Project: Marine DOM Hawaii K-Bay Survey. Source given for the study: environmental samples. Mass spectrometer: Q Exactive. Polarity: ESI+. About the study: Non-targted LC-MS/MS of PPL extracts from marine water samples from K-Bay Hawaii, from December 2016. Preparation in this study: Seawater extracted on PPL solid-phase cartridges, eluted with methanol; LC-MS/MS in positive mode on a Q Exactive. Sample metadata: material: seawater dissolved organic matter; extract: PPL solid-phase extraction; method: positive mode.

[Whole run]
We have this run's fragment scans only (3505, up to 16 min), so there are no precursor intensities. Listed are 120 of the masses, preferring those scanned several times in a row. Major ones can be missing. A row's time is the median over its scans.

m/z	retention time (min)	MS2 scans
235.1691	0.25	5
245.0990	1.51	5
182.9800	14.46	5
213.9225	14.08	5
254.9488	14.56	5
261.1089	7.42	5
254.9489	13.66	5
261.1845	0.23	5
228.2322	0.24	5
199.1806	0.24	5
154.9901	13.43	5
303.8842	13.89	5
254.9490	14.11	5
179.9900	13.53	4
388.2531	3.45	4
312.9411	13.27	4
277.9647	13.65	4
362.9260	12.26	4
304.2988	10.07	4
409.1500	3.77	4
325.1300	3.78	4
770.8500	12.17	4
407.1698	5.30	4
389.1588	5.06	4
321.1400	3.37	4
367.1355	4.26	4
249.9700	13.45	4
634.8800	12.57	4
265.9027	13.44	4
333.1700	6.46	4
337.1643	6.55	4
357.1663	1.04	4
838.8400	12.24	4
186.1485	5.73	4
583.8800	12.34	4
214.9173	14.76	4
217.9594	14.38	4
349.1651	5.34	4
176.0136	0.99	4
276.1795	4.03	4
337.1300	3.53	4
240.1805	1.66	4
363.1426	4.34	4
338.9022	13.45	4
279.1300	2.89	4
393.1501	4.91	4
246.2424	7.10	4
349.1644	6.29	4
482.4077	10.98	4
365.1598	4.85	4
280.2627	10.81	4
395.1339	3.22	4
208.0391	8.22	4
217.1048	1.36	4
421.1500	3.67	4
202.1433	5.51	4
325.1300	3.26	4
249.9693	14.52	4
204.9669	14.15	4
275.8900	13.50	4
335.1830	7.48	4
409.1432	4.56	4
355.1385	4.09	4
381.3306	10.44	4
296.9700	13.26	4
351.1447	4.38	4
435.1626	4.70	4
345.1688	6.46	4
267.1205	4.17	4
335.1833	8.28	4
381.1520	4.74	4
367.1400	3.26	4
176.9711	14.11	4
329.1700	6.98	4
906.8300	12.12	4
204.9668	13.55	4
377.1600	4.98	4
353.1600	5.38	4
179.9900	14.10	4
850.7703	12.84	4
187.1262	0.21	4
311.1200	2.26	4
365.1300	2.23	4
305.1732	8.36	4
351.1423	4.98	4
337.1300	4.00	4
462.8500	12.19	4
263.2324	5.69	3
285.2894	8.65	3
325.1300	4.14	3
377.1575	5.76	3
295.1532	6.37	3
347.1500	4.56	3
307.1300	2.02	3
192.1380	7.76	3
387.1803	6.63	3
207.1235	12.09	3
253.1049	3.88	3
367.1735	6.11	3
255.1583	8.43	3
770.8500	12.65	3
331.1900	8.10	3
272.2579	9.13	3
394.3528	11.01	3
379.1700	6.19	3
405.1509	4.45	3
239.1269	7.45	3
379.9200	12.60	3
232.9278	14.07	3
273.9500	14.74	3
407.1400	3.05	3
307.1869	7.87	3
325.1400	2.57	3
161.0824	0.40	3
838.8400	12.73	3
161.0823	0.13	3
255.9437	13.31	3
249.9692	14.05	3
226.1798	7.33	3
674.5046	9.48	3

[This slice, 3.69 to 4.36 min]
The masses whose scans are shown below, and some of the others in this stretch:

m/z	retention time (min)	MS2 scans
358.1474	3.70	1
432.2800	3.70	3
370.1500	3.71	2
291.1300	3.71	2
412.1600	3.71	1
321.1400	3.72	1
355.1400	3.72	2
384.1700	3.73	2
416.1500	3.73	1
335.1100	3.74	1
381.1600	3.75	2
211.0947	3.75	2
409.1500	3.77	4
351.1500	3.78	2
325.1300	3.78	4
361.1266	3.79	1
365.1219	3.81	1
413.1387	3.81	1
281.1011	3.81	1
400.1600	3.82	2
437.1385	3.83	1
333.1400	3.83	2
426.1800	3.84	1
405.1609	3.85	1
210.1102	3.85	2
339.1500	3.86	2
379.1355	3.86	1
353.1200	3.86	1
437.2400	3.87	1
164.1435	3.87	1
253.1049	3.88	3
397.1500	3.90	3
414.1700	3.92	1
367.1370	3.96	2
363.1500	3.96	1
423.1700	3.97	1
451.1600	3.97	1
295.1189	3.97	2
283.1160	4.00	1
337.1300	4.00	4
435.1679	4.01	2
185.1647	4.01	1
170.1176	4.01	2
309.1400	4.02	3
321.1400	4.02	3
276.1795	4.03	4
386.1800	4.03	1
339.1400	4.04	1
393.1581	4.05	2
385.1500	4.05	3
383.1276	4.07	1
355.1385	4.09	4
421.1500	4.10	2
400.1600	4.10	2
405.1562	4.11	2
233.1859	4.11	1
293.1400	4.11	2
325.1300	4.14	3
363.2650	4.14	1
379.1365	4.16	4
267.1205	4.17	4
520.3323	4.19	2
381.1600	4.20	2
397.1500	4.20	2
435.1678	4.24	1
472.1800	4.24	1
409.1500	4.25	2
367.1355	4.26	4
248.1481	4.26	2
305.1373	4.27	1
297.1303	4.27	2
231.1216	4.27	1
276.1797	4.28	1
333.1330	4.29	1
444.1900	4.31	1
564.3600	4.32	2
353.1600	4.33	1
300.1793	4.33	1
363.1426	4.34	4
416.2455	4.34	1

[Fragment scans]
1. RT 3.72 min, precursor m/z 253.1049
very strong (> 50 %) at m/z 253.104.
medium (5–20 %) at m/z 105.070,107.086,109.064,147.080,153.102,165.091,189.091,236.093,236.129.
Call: Tentative composition C11H18NaO5+. A better scan would help confirm this. Estimated probability 0.69.
Annotated peaks: 253.104 precursor; 165.091 C10H13O2+; 147.080 C10H11O+; 109.064 C7H9O+; 107.086 C8H11+; 105.070 C8H9+

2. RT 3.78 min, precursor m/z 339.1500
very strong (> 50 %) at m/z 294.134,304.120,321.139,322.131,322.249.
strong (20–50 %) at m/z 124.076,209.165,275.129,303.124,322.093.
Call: Probably not a sample metabolite as such: calcium adduct ion, CaC13H31O5S+. Estimated probability 0.55.

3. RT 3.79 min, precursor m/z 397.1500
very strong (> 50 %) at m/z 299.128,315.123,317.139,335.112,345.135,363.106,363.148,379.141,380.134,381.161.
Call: Probably not a sample metabolite as such: calcium adduct ion, CaC16H30O7Na+. Estimated probability 0.69.

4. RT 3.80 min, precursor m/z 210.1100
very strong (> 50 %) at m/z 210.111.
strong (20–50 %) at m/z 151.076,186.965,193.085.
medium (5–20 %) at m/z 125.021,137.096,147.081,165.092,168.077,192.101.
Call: Composition C9H17NNaO3+; not identified further. This ion alone may not settle the call.

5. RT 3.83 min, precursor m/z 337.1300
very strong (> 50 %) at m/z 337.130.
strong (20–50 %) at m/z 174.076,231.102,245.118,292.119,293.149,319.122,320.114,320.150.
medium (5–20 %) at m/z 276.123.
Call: No confident formula. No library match.

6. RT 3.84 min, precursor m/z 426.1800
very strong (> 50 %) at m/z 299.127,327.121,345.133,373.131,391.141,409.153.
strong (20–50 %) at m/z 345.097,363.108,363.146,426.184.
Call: Probably not a sample metabolite as such: calcium adduct ion, CaC16H35N2O6Cl+. Estimated probability 0.56.

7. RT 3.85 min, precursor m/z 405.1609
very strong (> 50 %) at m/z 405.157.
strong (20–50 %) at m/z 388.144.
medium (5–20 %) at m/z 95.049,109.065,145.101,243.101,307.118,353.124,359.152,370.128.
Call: Low-mass fragments fit 145.101 C11H13+. No confident formula. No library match.

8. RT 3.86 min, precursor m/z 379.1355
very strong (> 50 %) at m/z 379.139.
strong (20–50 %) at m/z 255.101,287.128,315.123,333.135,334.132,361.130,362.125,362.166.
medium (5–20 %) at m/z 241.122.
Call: Tentative composition C19H23O8+. A better scan would help confirm this. Estimated probability 0.73.
Annotated peaks: 379.139 precursor; 361.130 C19H21O7+ (loss of H2O); 333.135 C18H21O6+ (loss of CH2O2); 315.123 C18H19O5+ (loss of CH2O2 + H2O); 287.128 C17H19O4+ (loss of C2H4O4); 255.101 C16H15O3+; 241.122 C16H17O2+

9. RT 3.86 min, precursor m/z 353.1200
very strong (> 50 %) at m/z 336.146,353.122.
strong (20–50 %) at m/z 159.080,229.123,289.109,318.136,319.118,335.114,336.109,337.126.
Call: Tentative composition C17H21O8+. A better scan would help confirm this. Estimated probability 0.52.
Annotated peaks: 353.122 precursor; 335.114 C17H19O7+ (loss of H2O); 289.109 C16H17O5+ (loss of CH2O2 + H2O); 229.123 C15H17O2+; 159.080 C11H11O+

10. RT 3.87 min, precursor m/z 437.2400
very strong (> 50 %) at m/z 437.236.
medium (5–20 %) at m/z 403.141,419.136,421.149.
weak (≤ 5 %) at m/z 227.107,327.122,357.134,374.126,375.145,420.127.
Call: No confident formula. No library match.

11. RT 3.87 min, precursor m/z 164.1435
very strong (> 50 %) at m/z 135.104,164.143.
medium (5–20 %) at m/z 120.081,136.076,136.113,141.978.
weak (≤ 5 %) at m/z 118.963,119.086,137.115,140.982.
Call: Tentative composition C11H18N+. This spectrum alone may not be enough to confirm it. Estimated probability 0.83.
Chance of each structure for C11H17N [M+H]+: N,N-diethyl-3-methylaniline, CCN(CC)c1cccc(C)c1 (0.35); N,N-diethyl-4-methylaniline, CCN(CC)c1ccc(C)cc1 (0.03); other (0.62)
Annotated peaks: 164.143 precursor; 136.113 C9H14N+ (loss of C2H4); 135.104 C9H13N+•; 120.081 C8H10N+ (loss of C3H8); 119.086 C9H11+ (loss of C2H7N)

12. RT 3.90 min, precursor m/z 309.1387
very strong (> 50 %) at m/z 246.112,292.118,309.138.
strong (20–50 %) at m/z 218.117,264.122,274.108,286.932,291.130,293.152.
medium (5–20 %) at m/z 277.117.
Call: Losses from the precursor: H2O to 291.130. No confident formula. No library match.

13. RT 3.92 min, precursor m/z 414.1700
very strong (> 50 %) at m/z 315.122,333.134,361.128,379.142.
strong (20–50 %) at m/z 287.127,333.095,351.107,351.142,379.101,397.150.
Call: No confident formula. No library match.

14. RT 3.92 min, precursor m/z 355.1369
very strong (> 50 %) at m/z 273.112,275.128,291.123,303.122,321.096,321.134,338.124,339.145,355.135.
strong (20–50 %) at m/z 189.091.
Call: Likely metal adduct ion. Estimated probability 0.67.

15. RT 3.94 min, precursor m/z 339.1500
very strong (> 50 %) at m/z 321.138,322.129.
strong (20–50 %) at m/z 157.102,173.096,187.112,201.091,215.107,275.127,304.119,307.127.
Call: Probably not a sample metabolite as such: calcium adduct ion, CaC13H31O5S+. Estimated probability 0.55.

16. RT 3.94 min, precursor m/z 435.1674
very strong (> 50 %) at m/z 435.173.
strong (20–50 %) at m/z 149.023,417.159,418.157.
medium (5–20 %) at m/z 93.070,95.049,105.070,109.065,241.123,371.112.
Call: Losses from the precursor: H2O to 417.159. Low-mass fragments fit 105.070 C8H9+, 93.070 C7H9+. No confident formula. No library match.

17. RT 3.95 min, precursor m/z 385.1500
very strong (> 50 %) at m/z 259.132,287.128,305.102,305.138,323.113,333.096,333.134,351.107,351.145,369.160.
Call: Likely metal adduct ion. Estimated probability 0.75.

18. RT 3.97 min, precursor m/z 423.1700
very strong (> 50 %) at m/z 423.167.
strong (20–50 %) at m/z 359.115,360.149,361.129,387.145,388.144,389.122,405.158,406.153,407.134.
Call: Losses from the precursor: H2O to 405.158. No confident formula. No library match.

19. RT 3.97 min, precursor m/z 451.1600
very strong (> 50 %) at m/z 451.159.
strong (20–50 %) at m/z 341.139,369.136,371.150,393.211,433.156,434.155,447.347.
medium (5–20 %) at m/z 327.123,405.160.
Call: Tentative composition C22H27O10+. Estimated probability 0.63.
Annotated peaks: 451.159 precursor; 434.155 C22H26O9+•; 371.150 C21H23O6+ (loss of CH4O4); 369.136 C21H21O6+; 341.139 C20H21O5+; 327.123 C19H19O5+

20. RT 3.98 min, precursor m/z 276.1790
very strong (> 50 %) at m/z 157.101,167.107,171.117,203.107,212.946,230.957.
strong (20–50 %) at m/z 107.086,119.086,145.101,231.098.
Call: Composition C13H26NO5+; not identified further. A better scan would help confirm this.

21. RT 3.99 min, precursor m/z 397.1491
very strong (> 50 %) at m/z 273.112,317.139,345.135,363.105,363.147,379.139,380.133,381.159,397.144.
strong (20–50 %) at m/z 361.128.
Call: Likely metal adduct ion. Estimated probability 0.77.

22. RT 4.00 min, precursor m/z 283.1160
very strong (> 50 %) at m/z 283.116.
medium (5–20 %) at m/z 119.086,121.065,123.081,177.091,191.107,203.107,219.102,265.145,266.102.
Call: Tentative composition C14H19O6+. A better scan would help confirm this. Estimated probability 0.77.
Annotated peaks: 283.116 precursor; 219.102 C13H15O3+ (loss of CH2O2 + H2O); 203.107 C13H15O2+ (loss of CH4O4); 191.107 C12H15O2+ (loss of C2H4O4); 177.091 C11H13O2+; 123.081 C8H11O+; 121.065 C8H9O+; 119.086 C9H11+

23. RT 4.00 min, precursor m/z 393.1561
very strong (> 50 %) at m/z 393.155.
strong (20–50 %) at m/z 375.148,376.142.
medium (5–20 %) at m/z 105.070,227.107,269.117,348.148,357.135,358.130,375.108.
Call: Tentative composition C20H25O8+. A better scan would help confirm this. Estimated probability 0.72.
Annotated peaks: 393.155 precursor; 357.135 C20H21O6+ (loss of 2 H2O); 269.117 C17H17O3+; 227.107 C15H15O2+; 105.070 C8H9+

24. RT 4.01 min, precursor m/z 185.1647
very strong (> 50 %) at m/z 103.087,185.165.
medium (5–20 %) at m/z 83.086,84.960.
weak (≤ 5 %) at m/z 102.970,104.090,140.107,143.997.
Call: Tentative composition C10H21N2O+. This spectrum alone may not be enough to confirm it. Estimated probability 0.76.
Annotated peaks: 185.165 precursor; 103.087 C4H11N2O+ (loss of C6H10); 83.086 C6H11+

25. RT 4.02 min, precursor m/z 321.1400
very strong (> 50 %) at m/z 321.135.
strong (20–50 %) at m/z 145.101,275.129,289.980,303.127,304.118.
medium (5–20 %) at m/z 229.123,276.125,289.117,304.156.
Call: No confident formula. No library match.

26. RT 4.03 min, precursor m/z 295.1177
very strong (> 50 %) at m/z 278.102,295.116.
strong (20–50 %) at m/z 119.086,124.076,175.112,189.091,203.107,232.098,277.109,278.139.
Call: Likely formula C15H18O6 ([M+H]+, ion C15H19O6+). Estimated probability 0.83.
Annotated peaks: 295.116 precursor; 277.109 C15H17O5+ (loss of H2O); 203.107 C13H15O2+ (loss of C2H4O4); 189.091 C12H13O2+; 175.112 C12H15O+; 119.086 C9H11+

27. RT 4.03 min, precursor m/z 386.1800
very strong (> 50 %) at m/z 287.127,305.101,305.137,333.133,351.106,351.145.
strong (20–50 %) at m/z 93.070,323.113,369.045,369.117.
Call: Tentative composition C18H28NO8+. Estimated probability 0.60.
Annotated peaks: 351.145 C18H23O7+ (loss of H2O + NH3); 333.133 C18H21O6+ (loss of 2 H2O + NH3); 323.113 C16H19O7+; 305.137 C17H21O5+; 305.101 C16H17O6+; 287.127 C17H19O4+; 93.070 C7H9+

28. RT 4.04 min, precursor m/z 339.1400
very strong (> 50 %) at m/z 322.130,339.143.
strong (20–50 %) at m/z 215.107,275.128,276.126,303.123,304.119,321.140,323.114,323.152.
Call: Tentative composition C15H24NaO7+. This spectrum alone may not be enough to confirm it.

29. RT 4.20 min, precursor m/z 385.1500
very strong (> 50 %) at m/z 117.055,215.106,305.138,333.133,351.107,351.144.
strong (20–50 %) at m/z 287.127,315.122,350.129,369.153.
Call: Tentative composition C18H25O9+. This ion alone may not settle the call. Estimated probability 0.54.
Annotated peaks: 351.107 C17H19O8+; 305.138 C17H21O5+ (loss of CH4O4); 287.127 C17H19O4+; 215.106 C14H15O2+; 117.055 C5H9O3+

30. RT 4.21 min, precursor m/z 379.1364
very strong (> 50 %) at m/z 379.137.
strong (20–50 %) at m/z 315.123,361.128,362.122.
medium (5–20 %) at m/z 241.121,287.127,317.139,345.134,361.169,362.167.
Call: Likely formula C19H22O8 ([M+H]+, ion C19H23O8+). A better scan would help confirm this. Estimated probability 0.74.
Annotated peaks: 379.137 precursor; 361.128 C19H21O7+ (loss of H2O); 317.139 C18H21O5+ (loss of CH2O3); 315.123 C18H19O5+ (loss of CH2O2 + H2O); 287.127 C17H19O4+ (loss of C2H4O4); 241.121 C16H17O2+

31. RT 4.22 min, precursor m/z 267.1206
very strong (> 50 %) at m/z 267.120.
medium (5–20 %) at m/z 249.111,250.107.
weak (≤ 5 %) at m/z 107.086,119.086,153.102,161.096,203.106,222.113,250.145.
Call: Losses from the precursor: H2O to 249.111, CH2O2 + H2O to 203.106. Low-mass fragments fit 107.086 C8H11+. No confident formula. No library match.

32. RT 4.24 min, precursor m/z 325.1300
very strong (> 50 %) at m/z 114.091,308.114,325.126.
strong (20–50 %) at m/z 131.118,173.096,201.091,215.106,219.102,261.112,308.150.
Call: Likely metal adduct ion. Estimated probability 0.58.

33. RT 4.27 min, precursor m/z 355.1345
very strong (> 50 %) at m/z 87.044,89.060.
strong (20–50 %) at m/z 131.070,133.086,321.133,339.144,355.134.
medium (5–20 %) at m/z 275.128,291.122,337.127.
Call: Low-mass fragments fit 89.060 C4H9O2+, 87.044 C4H7O2+. Possible markers: 89.060 (polyethylene glycol unit). No confident formula. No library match.

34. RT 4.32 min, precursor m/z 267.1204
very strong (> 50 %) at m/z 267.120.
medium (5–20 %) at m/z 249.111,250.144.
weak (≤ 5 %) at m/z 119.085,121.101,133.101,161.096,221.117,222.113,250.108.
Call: Losses from the precursor: H2O to 249.111. Low-mass fragments fit 121.101 C9H13+. No confident formula. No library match.

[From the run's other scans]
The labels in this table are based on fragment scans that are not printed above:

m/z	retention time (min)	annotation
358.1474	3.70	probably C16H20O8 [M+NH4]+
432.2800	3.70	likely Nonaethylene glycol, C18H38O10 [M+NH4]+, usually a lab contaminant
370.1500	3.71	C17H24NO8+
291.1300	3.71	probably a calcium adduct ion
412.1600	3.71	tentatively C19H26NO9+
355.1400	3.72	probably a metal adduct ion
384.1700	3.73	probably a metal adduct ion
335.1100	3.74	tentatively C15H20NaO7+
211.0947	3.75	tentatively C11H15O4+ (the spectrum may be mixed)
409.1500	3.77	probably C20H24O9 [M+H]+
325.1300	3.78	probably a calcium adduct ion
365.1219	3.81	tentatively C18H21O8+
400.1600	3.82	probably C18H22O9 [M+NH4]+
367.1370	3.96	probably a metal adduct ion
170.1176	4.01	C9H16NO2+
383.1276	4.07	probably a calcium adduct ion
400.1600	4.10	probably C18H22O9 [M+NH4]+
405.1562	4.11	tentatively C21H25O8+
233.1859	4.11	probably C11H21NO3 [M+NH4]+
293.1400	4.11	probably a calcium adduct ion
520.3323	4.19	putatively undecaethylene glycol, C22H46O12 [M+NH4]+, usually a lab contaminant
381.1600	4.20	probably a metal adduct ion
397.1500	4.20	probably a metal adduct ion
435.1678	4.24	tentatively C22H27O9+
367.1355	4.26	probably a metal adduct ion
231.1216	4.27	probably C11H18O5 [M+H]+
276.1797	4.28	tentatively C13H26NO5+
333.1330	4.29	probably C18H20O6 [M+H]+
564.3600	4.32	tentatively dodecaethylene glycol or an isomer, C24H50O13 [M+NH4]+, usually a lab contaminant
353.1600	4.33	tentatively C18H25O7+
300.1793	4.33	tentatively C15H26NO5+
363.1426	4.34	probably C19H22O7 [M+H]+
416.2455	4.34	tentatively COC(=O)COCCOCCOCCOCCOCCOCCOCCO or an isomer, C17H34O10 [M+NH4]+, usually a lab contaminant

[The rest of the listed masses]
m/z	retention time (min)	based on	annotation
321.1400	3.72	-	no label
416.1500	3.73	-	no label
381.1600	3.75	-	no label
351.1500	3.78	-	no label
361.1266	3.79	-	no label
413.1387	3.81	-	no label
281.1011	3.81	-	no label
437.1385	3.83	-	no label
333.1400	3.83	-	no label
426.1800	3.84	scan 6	probably a calcium adduct ion
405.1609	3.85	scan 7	no label
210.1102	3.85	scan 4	probably C9H17NNaO3+
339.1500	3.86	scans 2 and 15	probably a calcium adduct ion
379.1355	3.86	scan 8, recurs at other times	tentatively C19H23O8+ (perhaps background, or a peak's tail)
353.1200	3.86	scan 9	tentatively C17H21O8+
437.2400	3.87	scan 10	no label
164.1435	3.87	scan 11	tentatively C11H18N+
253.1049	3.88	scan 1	tentatively C11H18NaO5+
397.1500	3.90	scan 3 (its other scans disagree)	probably a calcium adduct ion
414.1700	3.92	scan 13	no label
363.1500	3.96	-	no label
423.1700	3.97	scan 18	no label
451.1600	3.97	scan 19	tentatively C22H27O10+
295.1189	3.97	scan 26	probably C15H18O6 [M+H]+
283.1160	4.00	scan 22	tentatively C14H19O6+
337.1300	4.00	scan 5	no label
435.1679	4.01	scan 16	no label
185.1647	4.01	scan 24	tentatively C10H21N2O+
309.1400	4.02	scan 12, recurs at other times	no label (perhaps background, or a peak's tail)
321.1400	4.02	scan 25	no label
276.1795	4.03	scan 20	probably C13H26NO5+
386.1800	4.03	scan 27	tentatively C18H28NO8+
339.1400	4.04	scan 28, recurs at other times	tentatively C15H24NaO7+ (perhaps background, or a peak's tail)
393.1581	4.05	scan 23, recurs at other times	tentatively C20H25O8+ (perhaps background, or a peak's tail)
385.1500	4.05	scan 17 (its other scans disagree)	probably a metal adduct ion
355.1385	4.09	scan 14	probably a metal adduct ion
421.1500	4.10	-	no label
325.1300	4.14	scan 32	probably a metal adduct ion
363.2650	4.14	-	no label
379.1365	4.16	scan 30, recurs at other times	probably C19H22O8 [M+H]+ (perhaps background, or a peak's tail)
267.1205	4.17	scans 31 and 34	no label
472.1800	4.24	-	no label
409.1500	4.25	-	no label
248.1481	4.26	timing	probably [M+NH4]+ of the molecule that gives 231.1216 (C11H18O5)
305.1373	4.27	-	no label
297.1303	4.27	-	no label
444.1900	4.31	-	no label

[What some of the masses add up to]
- At 4.27 min, 2 masses probably come from one molecule, C11H18O5: 231.1216 [M+H]+ and 248.1481 [M+NH4]+.